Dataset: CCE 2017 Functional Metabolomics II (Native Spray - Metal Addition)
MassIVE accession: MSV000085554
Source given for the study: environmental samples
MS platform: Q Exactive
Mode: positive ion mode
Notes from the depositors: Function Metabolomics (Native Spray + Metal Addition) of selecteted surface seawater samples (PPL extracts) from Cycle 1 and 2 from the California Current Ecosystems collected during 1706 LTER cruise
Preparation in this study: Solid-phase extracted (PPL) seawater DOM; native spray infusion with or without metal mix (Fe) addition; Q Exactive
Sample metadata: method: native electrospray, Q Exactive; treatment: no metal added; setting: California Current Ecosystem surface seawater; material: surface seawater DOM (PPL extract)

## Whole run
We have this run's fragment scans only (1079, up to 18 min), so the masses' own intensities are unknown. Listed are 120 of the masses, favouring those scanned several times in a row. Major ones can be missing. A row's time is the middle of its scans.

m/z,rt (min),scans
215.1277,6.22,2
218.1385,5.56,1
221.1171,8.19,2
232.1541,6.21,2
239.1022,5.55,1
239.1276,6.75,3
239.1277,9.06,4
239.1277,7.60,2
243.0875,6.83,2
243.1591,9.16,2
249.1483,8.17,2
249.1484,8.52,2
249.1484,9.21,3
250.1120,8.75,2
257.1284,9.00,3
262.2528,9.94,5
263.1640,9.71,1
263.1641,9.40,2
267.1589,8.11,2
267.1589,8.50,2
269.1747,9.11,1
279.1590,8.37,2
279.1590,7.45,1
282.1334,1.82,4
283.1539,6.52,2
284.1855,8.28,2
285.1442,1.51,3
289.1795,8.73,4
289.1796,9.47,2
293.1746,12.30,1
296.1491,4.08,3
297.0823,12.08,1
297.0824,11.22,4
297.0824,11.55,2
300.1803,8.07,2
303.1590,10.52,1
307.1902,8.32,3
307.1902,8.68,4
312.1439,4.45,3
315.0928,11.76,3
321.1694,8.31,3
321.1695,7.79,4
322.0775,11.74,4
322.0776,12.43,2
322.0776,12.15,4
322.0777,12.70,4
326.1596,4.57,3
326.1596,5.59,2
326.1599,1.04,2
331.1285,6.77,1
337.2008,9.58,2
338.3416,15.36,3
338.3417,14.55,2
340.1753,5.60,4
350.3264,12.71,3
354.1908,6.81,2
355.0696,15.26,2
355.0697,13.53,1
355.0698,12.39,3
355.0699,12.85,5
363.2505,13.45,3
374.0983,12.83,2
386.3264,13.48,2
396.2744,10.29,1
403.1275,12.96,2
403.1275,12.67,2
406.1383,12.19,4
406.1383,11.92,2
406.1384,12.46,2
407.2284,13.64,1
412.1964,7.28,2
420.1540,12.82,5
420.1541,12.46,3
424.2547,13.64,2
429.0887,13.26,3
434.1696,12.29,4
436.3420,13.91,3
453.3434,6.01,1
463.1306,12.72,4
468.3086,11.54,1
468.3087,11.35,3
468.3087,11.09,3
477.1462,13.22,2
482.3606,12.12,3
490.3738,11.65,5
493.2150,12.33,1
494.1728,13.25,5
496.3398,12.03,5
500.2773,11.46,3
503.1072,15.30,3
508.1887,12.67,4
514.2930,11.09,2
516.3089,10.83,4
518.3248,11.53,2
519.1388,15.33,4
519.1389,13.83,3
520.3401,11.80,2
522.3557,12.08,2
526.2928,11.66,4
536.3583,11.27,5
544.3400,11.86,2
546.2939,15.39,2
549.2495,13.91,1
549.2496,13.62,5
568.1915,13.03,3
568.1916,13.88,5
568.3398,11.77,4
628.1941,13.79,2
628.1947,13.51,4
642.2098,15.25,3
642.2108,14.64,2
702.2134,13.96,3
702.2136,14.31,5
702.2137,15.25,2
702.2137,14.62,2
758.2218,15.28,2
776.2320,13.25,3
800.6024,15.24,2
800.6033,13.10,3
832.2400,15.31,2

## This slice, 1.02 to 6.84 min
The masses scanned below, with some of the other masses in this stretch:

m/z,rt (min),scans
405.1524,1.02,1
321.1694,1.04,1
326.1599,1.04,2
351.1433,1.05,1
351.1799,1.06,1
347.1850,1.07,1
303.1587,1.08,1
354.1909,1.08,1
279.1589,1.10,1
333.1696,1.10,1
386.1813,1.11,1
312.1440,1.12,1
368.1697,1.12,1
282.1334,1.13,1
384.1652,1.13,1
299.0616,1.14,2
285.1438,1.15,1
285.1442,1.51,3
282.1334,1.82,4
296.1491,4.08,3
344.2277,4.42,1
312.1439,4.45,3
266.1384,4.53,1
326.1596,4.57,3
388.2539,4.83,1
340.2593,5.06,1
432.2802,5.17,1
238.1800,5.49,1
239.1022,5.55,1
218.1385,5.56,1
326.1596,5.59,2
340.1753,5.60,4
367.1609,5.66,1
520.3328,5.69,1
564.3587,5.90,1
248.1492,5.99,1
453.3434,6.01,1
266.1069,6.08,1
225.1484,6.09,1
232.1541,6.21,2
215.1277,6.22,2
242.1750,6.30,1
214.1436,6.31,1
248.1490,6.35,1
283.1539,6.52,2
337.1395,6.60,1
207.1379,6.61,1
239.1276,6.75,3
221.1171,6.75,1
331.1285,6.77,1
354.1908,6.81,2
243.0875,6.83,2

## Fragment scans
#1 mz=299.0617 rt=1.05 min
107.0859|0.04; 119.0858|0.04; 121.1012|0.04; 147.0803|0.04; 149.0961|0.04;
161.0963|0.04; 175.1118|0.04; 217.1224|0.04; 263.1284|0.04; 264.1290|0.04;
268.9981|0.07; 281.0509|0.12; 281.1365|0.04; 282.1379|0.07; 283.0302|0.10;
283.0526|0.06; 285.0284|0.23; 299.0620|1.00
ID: Mass differences fit H2O to 281.0509. No formula scored well. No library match.

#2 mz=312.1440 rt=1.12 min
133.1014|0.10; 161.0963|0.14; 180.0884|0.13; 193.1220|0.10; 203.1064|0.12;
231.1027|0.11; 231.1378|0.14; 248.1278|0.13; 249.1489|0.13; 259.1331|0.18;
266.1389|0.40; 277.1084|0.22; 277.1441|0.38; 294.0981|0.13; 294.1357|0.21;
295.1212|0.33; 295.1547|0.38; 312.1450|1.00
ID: Ion C15H22NO6+, likely [M+H]+ of C15H21NO6; structure open. (p = 0.75).
Peaks:
  133.1014: C10H13+
  161.0963: C11H13O+
  193.1220: C12H17O2+
  203.1064: C13H15O2+
  231.1027: C14H15O3+
  266.1389: C14H20NO4+ loss of CH2O2
  277.1084: C15H17O5+ loss of H2O + NH3
  294.1357: C15H20NO5+ loss of H2O
  312.1450: C15H22NO6+ (precursor)
Structure candidates for C15H21NO6 [M+H]+, most likely first:
  Domoic acid, CC(=CC=CC(C)C(=O)O)C1CNC(C(=O)O)C1CC(=O)O, p=0.13
  other, p=0.87

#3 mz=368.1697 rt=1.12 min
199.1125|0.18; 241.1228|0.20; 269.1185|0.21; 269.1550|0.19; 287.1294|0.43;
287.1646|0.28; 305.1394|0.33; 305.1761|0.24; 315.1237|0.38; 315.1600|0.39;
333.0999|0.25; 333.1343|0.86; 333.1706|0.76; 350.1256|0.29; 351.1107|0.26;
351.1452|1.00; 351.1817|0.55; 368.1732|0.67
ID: Ion C18H26NO7+, likely [M+NH4]+ of C18H22O7; structure open. (p = 0.93).
Peaks:
  199.1125: C14H15O+
  241.1228: C16H17O2+
  269.1185: C17H17O3+
  287.1294: C17H19O4+
  305.1394: C17H21O5+ loss of CH5NO2
  315.1237: C18H19O5+ loss of 2 H2O + NH3
  333.1343: C18H21O6+ loss of H2O + NH3
  351.1452: C18H23O7+ loss of NH3
  368.1732: C18H26NO7+ (precursor)

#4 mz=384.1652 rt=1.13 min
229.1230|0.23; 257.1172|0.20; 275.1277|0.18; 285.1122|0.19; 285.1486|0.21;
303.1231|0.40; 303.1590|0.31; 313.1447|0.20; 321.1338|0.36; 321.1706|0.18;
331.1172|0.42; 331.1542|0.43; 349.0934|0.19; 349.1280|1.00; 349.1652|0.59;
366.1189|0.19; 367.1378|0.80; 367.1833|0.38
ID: Ion C18H26NO8+, likely [M+NH4]+ of C18H22O8; structure open. (p = 0.95).
Peaks:
  229.1230: C15H17O2+
  257.1172: C16H17O3+
  275.1277: C16H19O4+
  285.1122: C17H17O4+
  303.1231: C17H19O5+
  321.1338: C17H21O6+ loss of CH5NO2
  349.1280: C18H21O7+ loss of H2O + NH3

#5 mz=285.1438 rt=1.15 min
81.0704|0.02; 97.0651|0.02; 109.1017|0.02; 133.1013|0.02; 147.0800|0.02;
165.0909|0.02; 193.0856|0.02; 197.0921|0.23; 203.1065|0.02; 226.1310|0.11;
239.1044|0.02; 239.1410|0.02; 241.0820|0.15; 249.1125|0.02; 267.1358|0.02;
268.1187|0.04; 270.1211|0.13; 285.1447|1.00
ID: Composition C13H21N2O5+; not identified further. (p = 1.00). Class: Carboxylic acids and derivatives.
Peaks:
  81.0704: C6H9+
  97.0651: C6H9O+
  109.1017: C8H13+
  133.1013: C10H13+
  147.0800: C10H11O+
  165.0909: C10H13O2+
  197.0921: C9H13N2O3+ loss of C4H8O2
  226.1310: C11H18N2O3+•
  239.1044: C11H15N2O4+ loss of C2H6O
  241.0820: C10H13N2O5+ loss of C3H8
  267.1358: C13H19N2O4+ loss of H2O
  268.1187: C13H18NO5+ loss of NH3
  270.1211: C12H18N2O5+•
  285.1447: C13H21N2O5+ (precursor)

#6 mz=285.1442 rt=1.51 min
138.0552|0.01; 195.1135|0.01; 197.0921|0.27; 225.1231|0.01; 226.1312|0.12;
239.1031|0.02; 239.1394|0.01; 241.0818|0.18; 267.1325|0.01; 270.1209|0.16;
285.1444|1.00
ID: C13H20N2O5, seen as [M+H]+; assigned to Palythene, CC=CNC1=C(OC)C(=NCC(=O)O)CC(O)(CO)C1. (p = 0.98). Class: Carboxylic acids and derivatives.
Peaks:
  138.0552: C7H8NO2+
  195.1135: C10H15N2O2+ loss of C3H6O3
  197.0921: C9H13N2O3+ loss of C4H8O2
  226.1312: C11H18N2O3+•
  239.1031: C11H15N2O4+ loss of C2H6O
  241.0818: C10H13N2O5+ loss of C3H8
  270.1209: C12H18N2O5+•
  285.1444: C13H21N2O5+ (precursor)
Structure candidates for C13H20N2O5 [M+H]+, most likely first:
  Palythene, CC=CNC1=C(OC)C(=NCC(=O)O)CC(O)(CO)C1, p=0.98
  other, p=0.02

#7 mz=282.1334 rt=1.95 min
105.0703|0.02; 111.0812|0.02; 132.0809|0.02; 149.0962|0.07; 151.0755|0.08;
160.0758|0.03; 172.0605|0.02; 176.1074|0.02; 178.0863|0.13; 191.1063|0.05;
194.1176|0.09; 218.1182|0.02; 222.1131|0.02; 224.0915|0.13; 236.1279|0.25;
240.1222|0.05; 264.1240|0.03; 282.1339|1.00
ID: Ion C14H20NO5+, likely [M+H]+ of C14H19NO5; structure open. (p = 0.95). Class: Carboxylic acids and derivatives.
Peaks:
  105.0703: C8H9+
  111.0812: C7H11O+
  132.0809: C9H10N+
  149.0962: C10H13O+
  151.0755: C9H11O2+
  160.0758: C10H10NO+
  172.0605: C7H10NO4+
  176.1074: C11H14NO+
  178.0863: C10H12NO2+
  194.1176: C11H16NO2+ loss of C3H4O3
  218.1182: C13H16NO2+ loss of CH2O2 + H2O
  222.1131: C12H16NO3+ loss of C2H4O2
  224.0915: C11H14NO4+ loss of C3H6O
  236.1279: C13H18NO3+ loss of CH2O2
  264.1240: C14H18NO4+ loss of H2O
  282.1339: C14H20NO5+ (precursor)
Structure candidates for C14H19NO5 [M+H]+, most likely first:
  CC(=O)C=CC=C(C)C1CNC(C(=O)O)C1CC(=O)O (in silico), p=0.22
  other, p=0.78

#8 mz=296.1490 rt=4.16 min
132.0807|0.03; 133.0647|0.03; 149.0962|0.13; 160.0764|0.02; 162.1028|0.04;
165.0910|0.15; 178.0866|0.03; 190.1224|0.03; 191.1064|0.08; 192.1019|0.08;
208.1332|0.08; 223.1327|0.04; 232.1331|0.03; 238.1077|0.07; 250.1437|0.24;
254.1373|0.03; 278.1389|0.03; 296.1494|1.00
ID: Ion C15H22NO5+, likely [M+H]+ of C15H21NO5; structure open. (p = 0.89).
Peaks:
  132.0807: C9H10N+
  133.0647: C9H9O+
  149.0962: C10H13O+
  160.0764: C10H10NO+
  165.0910: C10H13O2+
  178.0866: C10H12NO2+
  190.1224: C12H16NO+
  191.1064: C12H15O2+
  192.1019: C11H14NO2+
  208.1332: C12H18NO2+ loss of C3H4O3
  223.1327: C13H19O3+ loss of C2H3NO2
  232.1331: C14H18NO2+ loss of CH2O2 + H2O
  238.1077: C12H16NO4+ loss of C3H6O
  250.1437: C14H20NO3+ loss of CH2O2
  278.1389: C15H20NO4+ loss of H2O
  296.1494: C15H22NO5+ (precursor)

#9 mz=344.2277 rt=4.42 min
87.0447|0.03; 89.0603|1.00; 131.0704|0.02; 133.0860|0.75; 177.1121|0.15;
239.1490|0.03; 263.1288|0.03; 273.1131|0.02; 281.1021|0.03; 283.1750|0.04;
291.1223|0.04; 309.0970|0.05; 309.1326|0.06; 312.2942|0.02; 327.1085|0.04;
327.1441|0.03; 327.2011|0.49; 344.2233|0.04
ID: Likely heptaethylene glycol, OCCOCCOCCOCCOCCOCCOCCO or a close isomer (C14H30O8, [M+NH4]+). (p = 0.90).
Peaks:
  89.0603: C4H9O2+
  133.0860: C6H13O3+
  177.1121: C8H17O4+
  327.2011: C14H31O8+ loss of NH3
Structure candidates for C14H30O8 [M+NH4]+, most likely first:
  heptaethylene glycol, OCCOCCOCCOCCOCCOCCOCCO, p=0.15
  other, p=0.85

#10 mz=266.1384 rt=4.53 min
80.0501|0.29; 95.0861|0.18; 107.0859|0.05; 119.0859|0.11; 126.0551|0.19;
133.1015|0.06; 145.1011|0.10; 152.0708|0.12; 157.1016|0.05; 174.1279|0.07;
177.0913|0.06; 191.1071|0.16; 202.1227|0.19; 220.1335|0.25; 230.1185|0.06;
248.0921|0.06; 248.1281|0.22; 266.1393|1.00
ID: Composition C14H20NO4+; not identified further. (p = 0.99).
Peaks:
  80.0501: C5H6N+
  95.0861: C7H11+
  107.0859: C8H11+
  119.0859: C9H11+
  126.0551: C6H8NO2+
  133.1015: C10H13+
  145.1011: C11H13+
  152.0708: C8H10NO2+
  157.1016: C12H13+
  174.1279: C12H16N+ loss of C2H4O4
  177.0913: C11H13O2+ loss of C3H7NO2
  191.1071: C12H15O2+ loss of C2H5NO2
  202.1227: C13H16NO+ loss of CH2O2 + H2O
  220.1335: C13H18NO2+ loss of CH2O2
  230.1185: C14H16NO2+ loss of 2 H2O
  248.1281: C14H18NO3+ loss of H2O
  266.1393: C14H20NO4+ (precursor)

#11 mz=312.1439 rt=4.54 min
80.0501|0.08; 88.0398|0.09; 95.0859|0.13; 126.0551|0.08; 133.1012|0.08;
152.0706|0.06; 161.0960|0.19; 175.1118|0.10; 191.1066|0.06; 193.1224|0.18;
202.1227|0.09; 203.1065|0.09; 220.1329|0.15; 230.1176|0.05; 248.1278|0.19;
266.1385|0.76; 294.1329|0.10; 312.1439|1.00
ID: [M+H]+ of 3-Pyrrolidineacetic acid, 2-carboxy-4-[(1Z,3E,5R)-5-carboxy-1-methyl-1,3-hexadien-1-yl]-, (2S,3S,4S)- (C15H21NO6); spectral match. CC(=CC=CC(C)C(=O)O)C1CNC(C(=O)O)C1CC(=O)O Stereochemistry is not determined.
Peaks:
  80.0501: C5H6N+
  88.0398: C3H6NO2+
  95.0859: C7H11+
  126.0551: C6H8NO2+
  133.1012: C10H13+
  152.0706: C8H10NO2+
  161.0960: C11H13O+
  175.1118: C12H15O+
  191.1066: C12H15O2+
  193.1224: C12H17O2+
  202.1227: C13H16NO+
  203.1065: C13H15O2+
  230.1176: C14H16NO2+
  266.1385: C14H20NO4+ loss of CH2O2
  312.1439: C15H22NO6+ (precursor)

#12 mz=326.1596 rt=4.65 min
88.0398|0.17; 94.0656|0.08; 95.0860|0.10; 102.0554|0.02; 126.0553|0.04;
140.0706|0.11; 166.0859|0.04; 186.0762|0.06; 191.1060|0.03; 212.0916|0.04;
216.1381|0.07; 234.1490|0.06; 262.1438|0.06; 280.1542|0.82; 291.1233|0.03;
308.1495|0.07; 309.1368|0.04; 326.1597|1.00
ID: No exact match. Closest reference: 3-Pyrrolidineacetic acid, 2-carboxy-4-[(1Z,3E,5R)-5-carboxy-1-methyl-1,3-hexadien-1-yl]-, (2S,3S,4S)-, CC(=CC=CC(C)C(=O)O)C1CNC(C(=O)O)C1CC(=O)O ([M+H]+ 312.1442), shifted by +14.0157 (+CH2). Likely C16H23NO6, observed as [M+H]+. The scaffold is a hypothesis.
Peaks:
  88.0398: C3H6NO2+
  94.0656: C6H8N+
  95.0860: C7H11+
  102.0554: C4H8NO2+
  126.0553: C6H8NO2+
  140.0706: C7H10NO2+
  166.0859: C9H12NO2+
  186.0762: C8H12NO4+
  212.0916: C10H14NO4+
  216.1381: C14H18NO+
  234.1490: C14H20NO2+ loss of C2H4O4
  262.1438: C15H20NO3+ loss of CH2O2 + H2O
  280.1542: C15H22NO4+ loss of CH2O2
  308.1495: C16H22NO5+ loss of H2O
  326.1597: C16H24NO6+ (precursor)

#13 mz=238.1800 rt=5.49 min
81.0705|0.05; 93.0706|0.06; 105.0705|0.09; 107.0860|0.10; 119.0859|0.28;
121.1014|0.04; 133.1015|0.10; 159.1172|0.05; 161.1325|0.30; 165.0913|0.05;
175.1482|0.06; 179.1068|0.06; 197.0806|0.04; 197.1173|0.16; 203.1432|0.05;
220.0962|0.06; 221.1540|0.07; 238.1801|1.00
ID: Composition C14H24NO2+; not identified further. (p = 0.98).
Peaks:
  81.0705: C6H9+
  93.0706: C7H9+
  105.0705: C8H9+
  107.0860: C8H11+
  119.0859: C9H11+
  121.1014: C9H13+
  133.1015: C10H13+
  159.1172: C12H15+
  161.1325: C12H17+ loss of C2H7NO2
  165.0913: C10H13O2+ loss of C4H11N
  175.1482: C13H19+ loss of CH5NO2
  179.1068: C11H15O2+ loss of C3H9N
  203.1432: C14H19O+ loss of H2O + NH3
  221.1540: C14H21O2+ loss of NH3
  238.1801: C14H24NO2+ (precursor)

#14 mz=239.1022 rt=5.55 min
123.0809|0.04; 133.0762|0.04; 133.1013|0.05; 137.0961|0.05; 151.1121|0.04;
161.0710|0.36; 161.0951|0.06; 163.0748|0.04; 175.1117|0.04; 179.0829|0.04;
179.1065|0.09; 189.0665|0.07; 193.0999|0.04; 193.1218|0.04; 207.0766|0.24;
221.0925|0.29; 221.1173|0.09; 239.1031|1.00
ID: Ion C11H15N2O4+, likely [M+H]+ of C11H14N2O4; structure open. (p = 0.95).
Peaks:
  123.0809: C8H11O+
  133.0762: C8H9N2+
  133.1013: C10H13+
  137.0961: C9H13O+
  151.1121: C10H15O+ loss of CN2O3
  161.0710: C9H9N2O+ loss of C2H6O3
  179.0829: C9H11N2O2+ loss of C2H4O2
  189.0665: C10H9N2O2+
  207.0766: C10H11N2O3+ loss of CH4O
  221.0925: C11H13N2O3+ loss of H2O
  239.1031: C11H15N2O4+ (precursor)
Structure candidates for C11H14N2O4 [M+H]+, most likely first:
  3-[5-(3-methoxy-3-oxopropyl)pyrazin-2-yl]propanoic acid, COC(=O)CCc1cnc(CCC(=O)O)cn1, p=0.17
  other, p=0.83

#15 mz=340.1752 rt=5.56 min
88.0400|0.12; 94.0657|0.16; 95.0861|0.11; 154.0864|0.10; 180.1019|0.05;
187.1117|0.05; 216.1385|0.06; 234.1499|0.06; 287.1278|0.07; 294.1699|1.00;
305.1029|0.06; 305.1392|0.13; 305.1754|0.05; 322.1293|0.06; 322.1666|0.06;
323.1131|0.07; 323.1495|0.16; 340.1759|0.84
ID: Composition C17H26NO6+; not identified further. (p = 0.99).
Peaks:
  88.0400: C3H6NO2+
  94.0657: C6H8N+
  95.0861: C7H11+
  154.0864: C8H12NO2+
  180.1019: C10H14NO2+
  187.1117: C13H15O+
  216.1385: C14H18NO+
  234.1499: C14H20NO2+
  287.1278: C17H19O4+ loss of 2 H2O + NH3
  294.1699: C16H24NO4+ loss of CH2O2
  305.1392: C17H21O5+ loss of H2O + NH3
  322.1666: C17H24NO5+ loss of H2O
  323.1495: C17H23O6+ loss of NH3
  340.1759: C17H26NO6+ (precursor)

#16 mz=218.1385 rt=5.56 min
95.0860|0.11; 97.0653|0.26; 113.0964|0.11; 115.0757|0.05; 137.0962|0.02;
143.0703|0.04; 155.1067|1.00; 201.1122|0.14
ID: Composition C10H20NO4+; not identified further. (p = 1.00).
Peaks:
  95.0860: C7H11+
  97.0653: C6H9O+
  113.0964: C7H13O+
  115.0757: C6H11O2+
  155.1067: C9H15O2+ loss of CH5NO2
  201.1122: C10H17O4+ loss of NH3

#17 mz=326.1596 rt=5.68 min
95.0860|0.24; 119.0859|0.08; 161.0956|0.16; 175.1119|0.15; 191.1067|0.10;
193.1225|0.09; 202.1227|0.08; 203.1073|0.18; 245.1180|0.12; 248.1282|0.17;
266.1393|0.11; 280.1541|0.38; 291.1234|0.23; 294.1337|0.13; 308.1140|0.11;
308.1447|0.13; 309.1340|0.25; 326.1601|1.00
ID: Composition C16H24NO6+; not identified further. (p = 1.00). Class: Carboxylic acids and derivatives.
Peaks:
  95.0860: C7H11+
  119.0859: C9H11+
  175.1119: C12H15O+
  191.1067: C12H15O2+
  193.1225: C12H17O2+
  202.1227: C13H16NO+
  203.1073: C13H15O2+
  245.1180: C15H17O3+
  248.1282: C14H18NO3+ loss of C2H6O3
  266.1393: C14H20NO4+ loss of C2H4O2
  280.1541: C15H22NO4+ loss of CH2O2
  291.1234: C16H19O5+ loss of H2O + NH3
  294.1337: C15H20NO5+ loss of CH4O
  309.1340: C16H21O6+ loss of NH3
  326.1601: C16H24NO6+ (precursor)

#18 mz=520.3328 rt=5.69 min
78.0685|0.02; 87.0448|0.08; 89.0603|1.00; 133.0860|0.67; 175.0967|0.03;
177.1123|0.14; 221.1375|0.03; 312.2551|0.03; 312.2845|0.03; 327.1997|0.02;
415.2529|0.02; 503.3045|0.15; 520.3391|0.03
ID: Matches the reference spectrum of undecaethylene glycol. Formula C22H46O12, ion [M+NH4]+, structure OCCOCCOCCOCCOCCOCCOCCOCCOCCOCCOCCO. Isomers are not excluded. Compound class: Organooxygen compounds.
Peaks:
  87.0448: C4H7O2+
  89.0603: C4H9O2+ (*CCOCCO)
  133.0860: C6H13O3+ (*CCOCCOCCO)
  175.0967: C8H15O4+
  177.1123: C8H17O4+ (*CCOCCOCCOCCO)
  520.3391: C22H50NO12+ (precursor)

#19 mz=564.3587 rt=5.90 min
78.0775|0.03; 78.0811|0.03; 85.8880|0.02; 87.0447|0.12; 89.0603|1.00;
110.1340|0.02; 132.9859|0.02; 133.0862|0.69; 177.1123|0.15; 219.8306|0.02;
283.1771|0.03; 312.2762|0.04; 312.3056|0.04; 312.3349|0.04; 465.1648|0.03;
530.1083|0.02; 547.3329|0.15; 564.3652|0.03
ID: C24H50O13, seen as [M+NH4]+; assigned to dodecaethylene glycol, OCCOCCOCCOCCOCCOCCOCCOCCOCCOCCOCCOCCO. (p = 0.96). Class: Organooxygen compounds.
Peaks:
  87.0447: C4H7O2+
  89.0603: C4H9O2+ (*CCOCCO)
  133.0862: C6H13O3+ (*CCOCCOCCO)
  177.1123: C8H17O4+ (*CCOCCOCCOCCO)
  547.3329: C24H51O13+ loss of NH3
  564.3652: C24H54NO13+ (precursor)
Structure candidates for C24H50O13 [M+NH4]+, most likely first:
  dodecaethylene glycol, OCCOCCOCCOCCOCCOCCOCCOCCOCCOCCOCCOCCO, p=0.96
  other, p=0.04

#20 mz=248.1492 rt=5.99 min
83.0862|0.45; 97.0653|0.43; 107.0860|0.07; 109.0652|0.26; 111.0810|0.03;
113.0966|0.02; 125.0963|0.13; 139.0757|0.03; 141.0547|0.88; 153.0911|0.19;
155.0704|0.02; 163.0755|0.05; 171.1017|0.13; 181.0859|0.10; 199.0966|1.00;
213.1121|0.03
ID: Ion C11H22NO5+, likely [M+NH4]+ of C11H18O5; structure open. (p = 0.99).
Peaks:
  83.0862: C6H11+
  97.0653: C6H9O+
  107.0860: C8H11+
  109.0652: C7H9O+
  125.0963: C8H13O+
  153.0911: C9H13O2+
  163.0755: C10H11O2+
  171.1017: C9H15O3+ loss of C2H7NO2
  181.0859: C10H13O3+
  199.0966: C10H15O4+

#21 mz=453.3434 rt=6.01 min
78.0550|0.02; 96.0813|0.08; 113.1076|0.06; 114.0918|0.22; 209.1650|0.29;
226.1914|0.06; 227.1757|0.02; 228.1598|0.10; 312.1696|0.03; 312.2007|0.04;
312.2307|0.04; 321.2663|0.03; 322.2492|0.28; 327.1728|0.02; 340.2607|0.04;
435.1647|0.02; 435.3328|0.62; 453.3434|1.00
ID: Composition C24H45N4O4+; not identified further. (p = 0.99). Class: Lactams.
Peaks:
  96.0813: C6H10N+
  113.1076: C6H13N2+
  114.0918: C6H12NO+
  209.1650: C12H21N2O+
  226.1914: C12H24N3O+
  228.1598: C12H22NO3+
  321.2663: C18H33N4O+
  322.2492: C18H32N3O2+
  340.2607: C18H34N3O3+
  435.3328: C24H43N4O3+ loss of H2O
  453.3434: C24H45N4O4+ (precursor)

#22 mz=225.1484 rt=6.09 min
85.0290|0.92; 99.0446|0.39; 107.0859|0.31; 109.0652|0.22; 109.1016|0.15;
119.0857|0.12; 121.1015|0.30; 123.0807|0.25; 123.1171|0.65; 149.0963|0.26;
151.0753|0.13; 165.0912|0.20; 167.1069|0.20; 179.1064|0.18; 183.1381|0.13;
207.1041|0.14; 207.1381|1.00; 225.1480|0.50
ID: Composition C13H21O3+; not identified further. (p = 1.00).
Peaks:
  85.0290: C4H5O2+
  99.0446: C5H7O2+
  107.0859: C8H11+
  109.0652: C7H9O+
  109.1016: C8H13+
  119.0857: C9H11+
  121.1015: C9H13+
  123.0807: C8H11O+
  123.1171: C9H15+
  149.0963: C10H13O+ loss of C3H8O2
  151.0753: C9H11O2+ loss of C4H10O
  165.0912: C10H13O2+ loss of C3H8O
  167.1069: C10H15O2+ loss of C3H6O
  179.1064: C11H15O2+ loss of C2H6O
  183.1381: C11H19O2+ loss of C2H2O
  207.1381: C13H19O2+ loss of H2O
  225.1480: C13H21O3+ (precursor)

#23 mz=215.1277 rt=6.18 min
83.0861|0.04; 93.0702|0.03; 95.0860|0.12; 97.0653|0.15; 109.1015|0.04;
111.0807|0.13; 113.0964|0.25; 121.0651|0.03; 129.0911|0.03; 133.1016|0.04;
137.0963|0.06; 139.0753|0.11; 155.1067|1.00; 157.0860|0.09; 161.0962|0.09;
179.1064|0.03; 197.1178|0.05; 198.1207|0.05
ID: Composition C11H19O4+; not identified further. (p = 1.00). Class: Keto acids and derivatives.
Peaks:
  83.0861: C6H11+
  95.0860: C7H11+
  97.0653: C6H9O+
  111.0807: C7H11O+
  113.0964: C7H13O+
  137.0963: C9H13O+ loss of C2H6O3
  139.0753: C8H11O2+ loss of C3H8O2
  155.1067: C9H15O2+ loss of C2H4O2
  157.0860: C8H13O3+ loss of C3H6O
  161.0962: C11H13O+ loss of 3 H2O
  197.1178: C11H17O3+ loss of H2O

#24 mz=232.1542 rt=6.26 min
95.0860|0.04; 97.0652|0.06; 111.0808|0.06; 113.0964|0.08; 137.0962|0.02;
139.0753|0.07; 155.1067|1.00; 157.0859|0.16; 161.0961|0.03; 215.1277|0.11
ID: Composition C11H22NO4+; not identified further. (p = 1.00).
Peaks:
  95.0860: C7H11+
  97.0652: C6H9O+
  111.0808: C7H11O+
  113.0964: C7H13O+
  139.0753: C8H11O2+
  155.1067: C9H15O2+ loss of C2H7NO2
  157.0859: C8H13O3+ loss of C3H9NO
  215.1277: C11H19O4+ loss of NH3

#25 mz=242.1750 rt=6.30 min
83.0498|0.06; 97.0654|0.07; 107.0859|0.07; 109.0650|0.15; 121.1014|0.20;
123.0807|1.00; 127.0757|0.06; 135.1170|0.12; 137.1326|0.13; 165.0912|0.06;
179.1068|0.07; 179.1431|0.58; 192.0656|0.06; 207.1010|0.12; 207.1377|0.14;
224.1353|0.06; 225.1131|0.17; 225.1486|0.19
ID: Composition C13H24NO3+; not identified further. (p = 0.98).
Peaks:
  83.0498: C5H7O+
  97.0654: C6H9O+
  107.0859: C8H11+
  109.0650: C7H9O+
  121.1014: C9H13+
  123.0807: C8H11O+
  127.0757: C7H11O2+
  135.1170: C10H15+
  137.1326: C10H17+
  165.0912: C10H13O2+
  179.1068: C11H15O2+
  179.1431: C12H19O+ loss of CH5NO2
  207.1377: C13H19O2+ loss of H2O + NH3
  225.1486: C13H21O3+ loss of NH3

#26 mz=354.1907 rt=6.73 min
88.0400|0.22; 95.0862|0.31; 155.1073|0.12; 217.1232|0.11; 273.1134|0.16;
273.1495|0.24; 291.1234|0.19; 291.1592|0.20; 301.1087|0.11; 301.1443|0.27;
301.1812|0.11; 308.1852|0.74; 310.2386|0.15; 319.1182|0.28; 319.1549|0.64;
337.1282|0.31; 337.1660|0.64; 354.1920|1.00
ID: Ion C18H28NO6+, likely [M+H]+ of C18H27NO6; structure open. (p = 0.88). Class: Carboxylic acids and derivatives.
Peaks:
  88.0400: C3H6NO2+
  95.0862: C7H11+
  155.1073: C9H15O2+
  217.1232: C14H17O2+
  273.1134: C16H17O4+
  273.1495: C17H21O3+
  291.1234: C16H19O5+
  291.1592: C17H23O4+ loss of CH5NO2
  301.1443: C18H21O4+ loss of 2 H2O + NH3
  319.1549: C18H23O5+ loss of H2O + NH3
  337.1660: C18H25O6+ loss of NH3
  354.1920: C18H28NO6+ (precursor)

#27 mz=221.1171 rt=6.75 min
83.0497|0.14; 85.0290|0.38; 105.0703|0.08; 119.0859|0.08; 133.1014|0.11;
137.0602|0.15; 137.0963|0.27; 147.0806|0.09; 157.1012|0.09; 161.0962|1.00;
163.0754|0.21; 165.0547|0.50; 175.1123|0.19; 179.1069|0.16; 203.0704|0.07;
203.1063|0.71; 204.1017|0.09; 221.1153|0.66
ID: Mass differences fit H2O to 203.1063, CH2O2 to 175.1123, C4H8 to 165.0547, C2H4O2 to 161.0962. Small ions: 157.1012 C12H13+, 137.0963 C9H13O+, 133.1014 C10H13+, 119.0859 C9H11+, 105.0703 C8H9+, 85.0290 C4H5O2+, 83.0497 C5H7O+. No formula scored well. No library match.

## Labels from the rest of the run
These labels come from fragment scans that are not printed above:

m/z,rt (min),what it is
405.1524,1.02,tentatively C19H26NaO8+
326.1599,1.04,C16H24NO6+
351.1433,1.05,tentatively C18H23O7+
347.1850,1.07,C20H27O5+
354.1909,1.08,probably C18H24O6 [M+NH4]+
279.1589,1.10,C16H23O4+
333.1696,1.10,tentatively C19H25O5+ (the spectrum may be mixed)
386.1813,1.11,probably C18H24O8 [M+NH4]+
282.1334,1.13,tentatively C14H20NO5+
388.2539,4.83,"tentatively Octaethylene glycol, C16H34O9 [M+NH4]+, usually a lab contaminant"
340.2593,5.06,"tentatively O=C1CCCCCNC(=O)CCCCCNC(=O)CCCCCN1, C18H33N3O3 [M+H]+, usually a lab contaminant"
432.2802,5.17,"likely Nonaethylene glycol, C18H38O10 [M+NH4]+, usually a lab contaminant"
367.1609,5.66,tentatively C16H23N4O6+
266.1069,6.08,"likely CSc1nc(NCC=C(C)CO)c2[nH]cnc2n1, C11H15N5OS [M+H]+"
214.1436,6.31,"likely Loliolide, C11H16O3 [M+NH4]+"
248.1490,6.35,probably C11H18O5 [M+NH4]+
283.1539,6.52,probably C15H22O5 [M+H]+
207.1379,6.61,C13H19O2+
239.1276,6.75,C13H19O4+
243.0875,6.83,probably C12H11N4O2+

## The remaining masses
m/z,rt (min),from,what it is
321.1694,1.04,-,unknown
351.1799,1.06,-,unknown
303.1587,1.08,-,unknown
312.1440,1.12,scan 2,probably C15H21NO6 [M+H]+
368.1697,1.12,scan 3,probably C18H22O7 [M+NH4]+
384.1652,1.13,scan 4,probably C18H22O8 [M+NH4]+
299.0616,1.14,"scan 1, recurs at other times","unknown (perhaps background, or a peak's tail)"
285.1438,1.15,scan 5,C13H21N2O5+
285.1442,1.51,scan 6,"Palythene, C13H20N2O5 [M+H]+"
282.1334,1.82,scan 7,probably C14H19NO5 [M+H]+
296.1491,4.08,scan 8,probably C15H21NO5 [M+H]+
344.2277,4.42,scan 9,"likely heptaethylene glycol or an isomer, C14H30O8 [M+NH4]+, usually a lab contaminant"
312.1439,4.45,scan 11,"putatively 3-Pyrrolidineacetic acid, 2-carboxy-4-[(1Z,3E,5R)-5-carboxy-1-methyl-1,3-hexadien-1-yl]-, (2S,3S,4S)-, C15H21NO6 [M+H]+"
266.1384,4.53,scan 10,C14H20NO4+
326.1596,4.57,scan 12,probably C16H23NO6 [M+H]+
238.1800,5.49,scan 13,C14H24NO2+
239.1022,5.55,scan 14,probably C11H14N2O4 [M+H]+
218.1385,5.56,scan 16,C10H20NO4+
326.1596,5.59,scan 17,C16H24NO6+
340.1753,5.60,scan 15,C17H26NO6+
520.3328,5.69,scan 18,"putatively undecaethylene glycol, C22H46O12 [M+NH4]+, usually a lab contaminant"
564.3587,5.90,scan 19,"dodecaethylene glycol, C24H50O13 [M+NH4]+, usually a lab contaminant"
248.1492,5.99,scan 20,probably C11H18O5 [M+NH4]+
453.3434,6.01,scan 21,C24H45N4O4+
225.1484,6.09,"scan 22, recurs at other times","C13H21O3+ (perhaps background, or a peak's tail)"
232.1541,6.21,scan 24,C11H22NO4+
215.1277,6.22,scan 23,C11H19O4+
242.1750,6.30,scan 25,C13H24NO3+
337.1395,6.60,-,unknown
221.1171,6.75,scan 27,unknown
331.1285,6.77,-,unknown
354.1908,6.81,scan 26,probably C18H27NO6 [M+H]+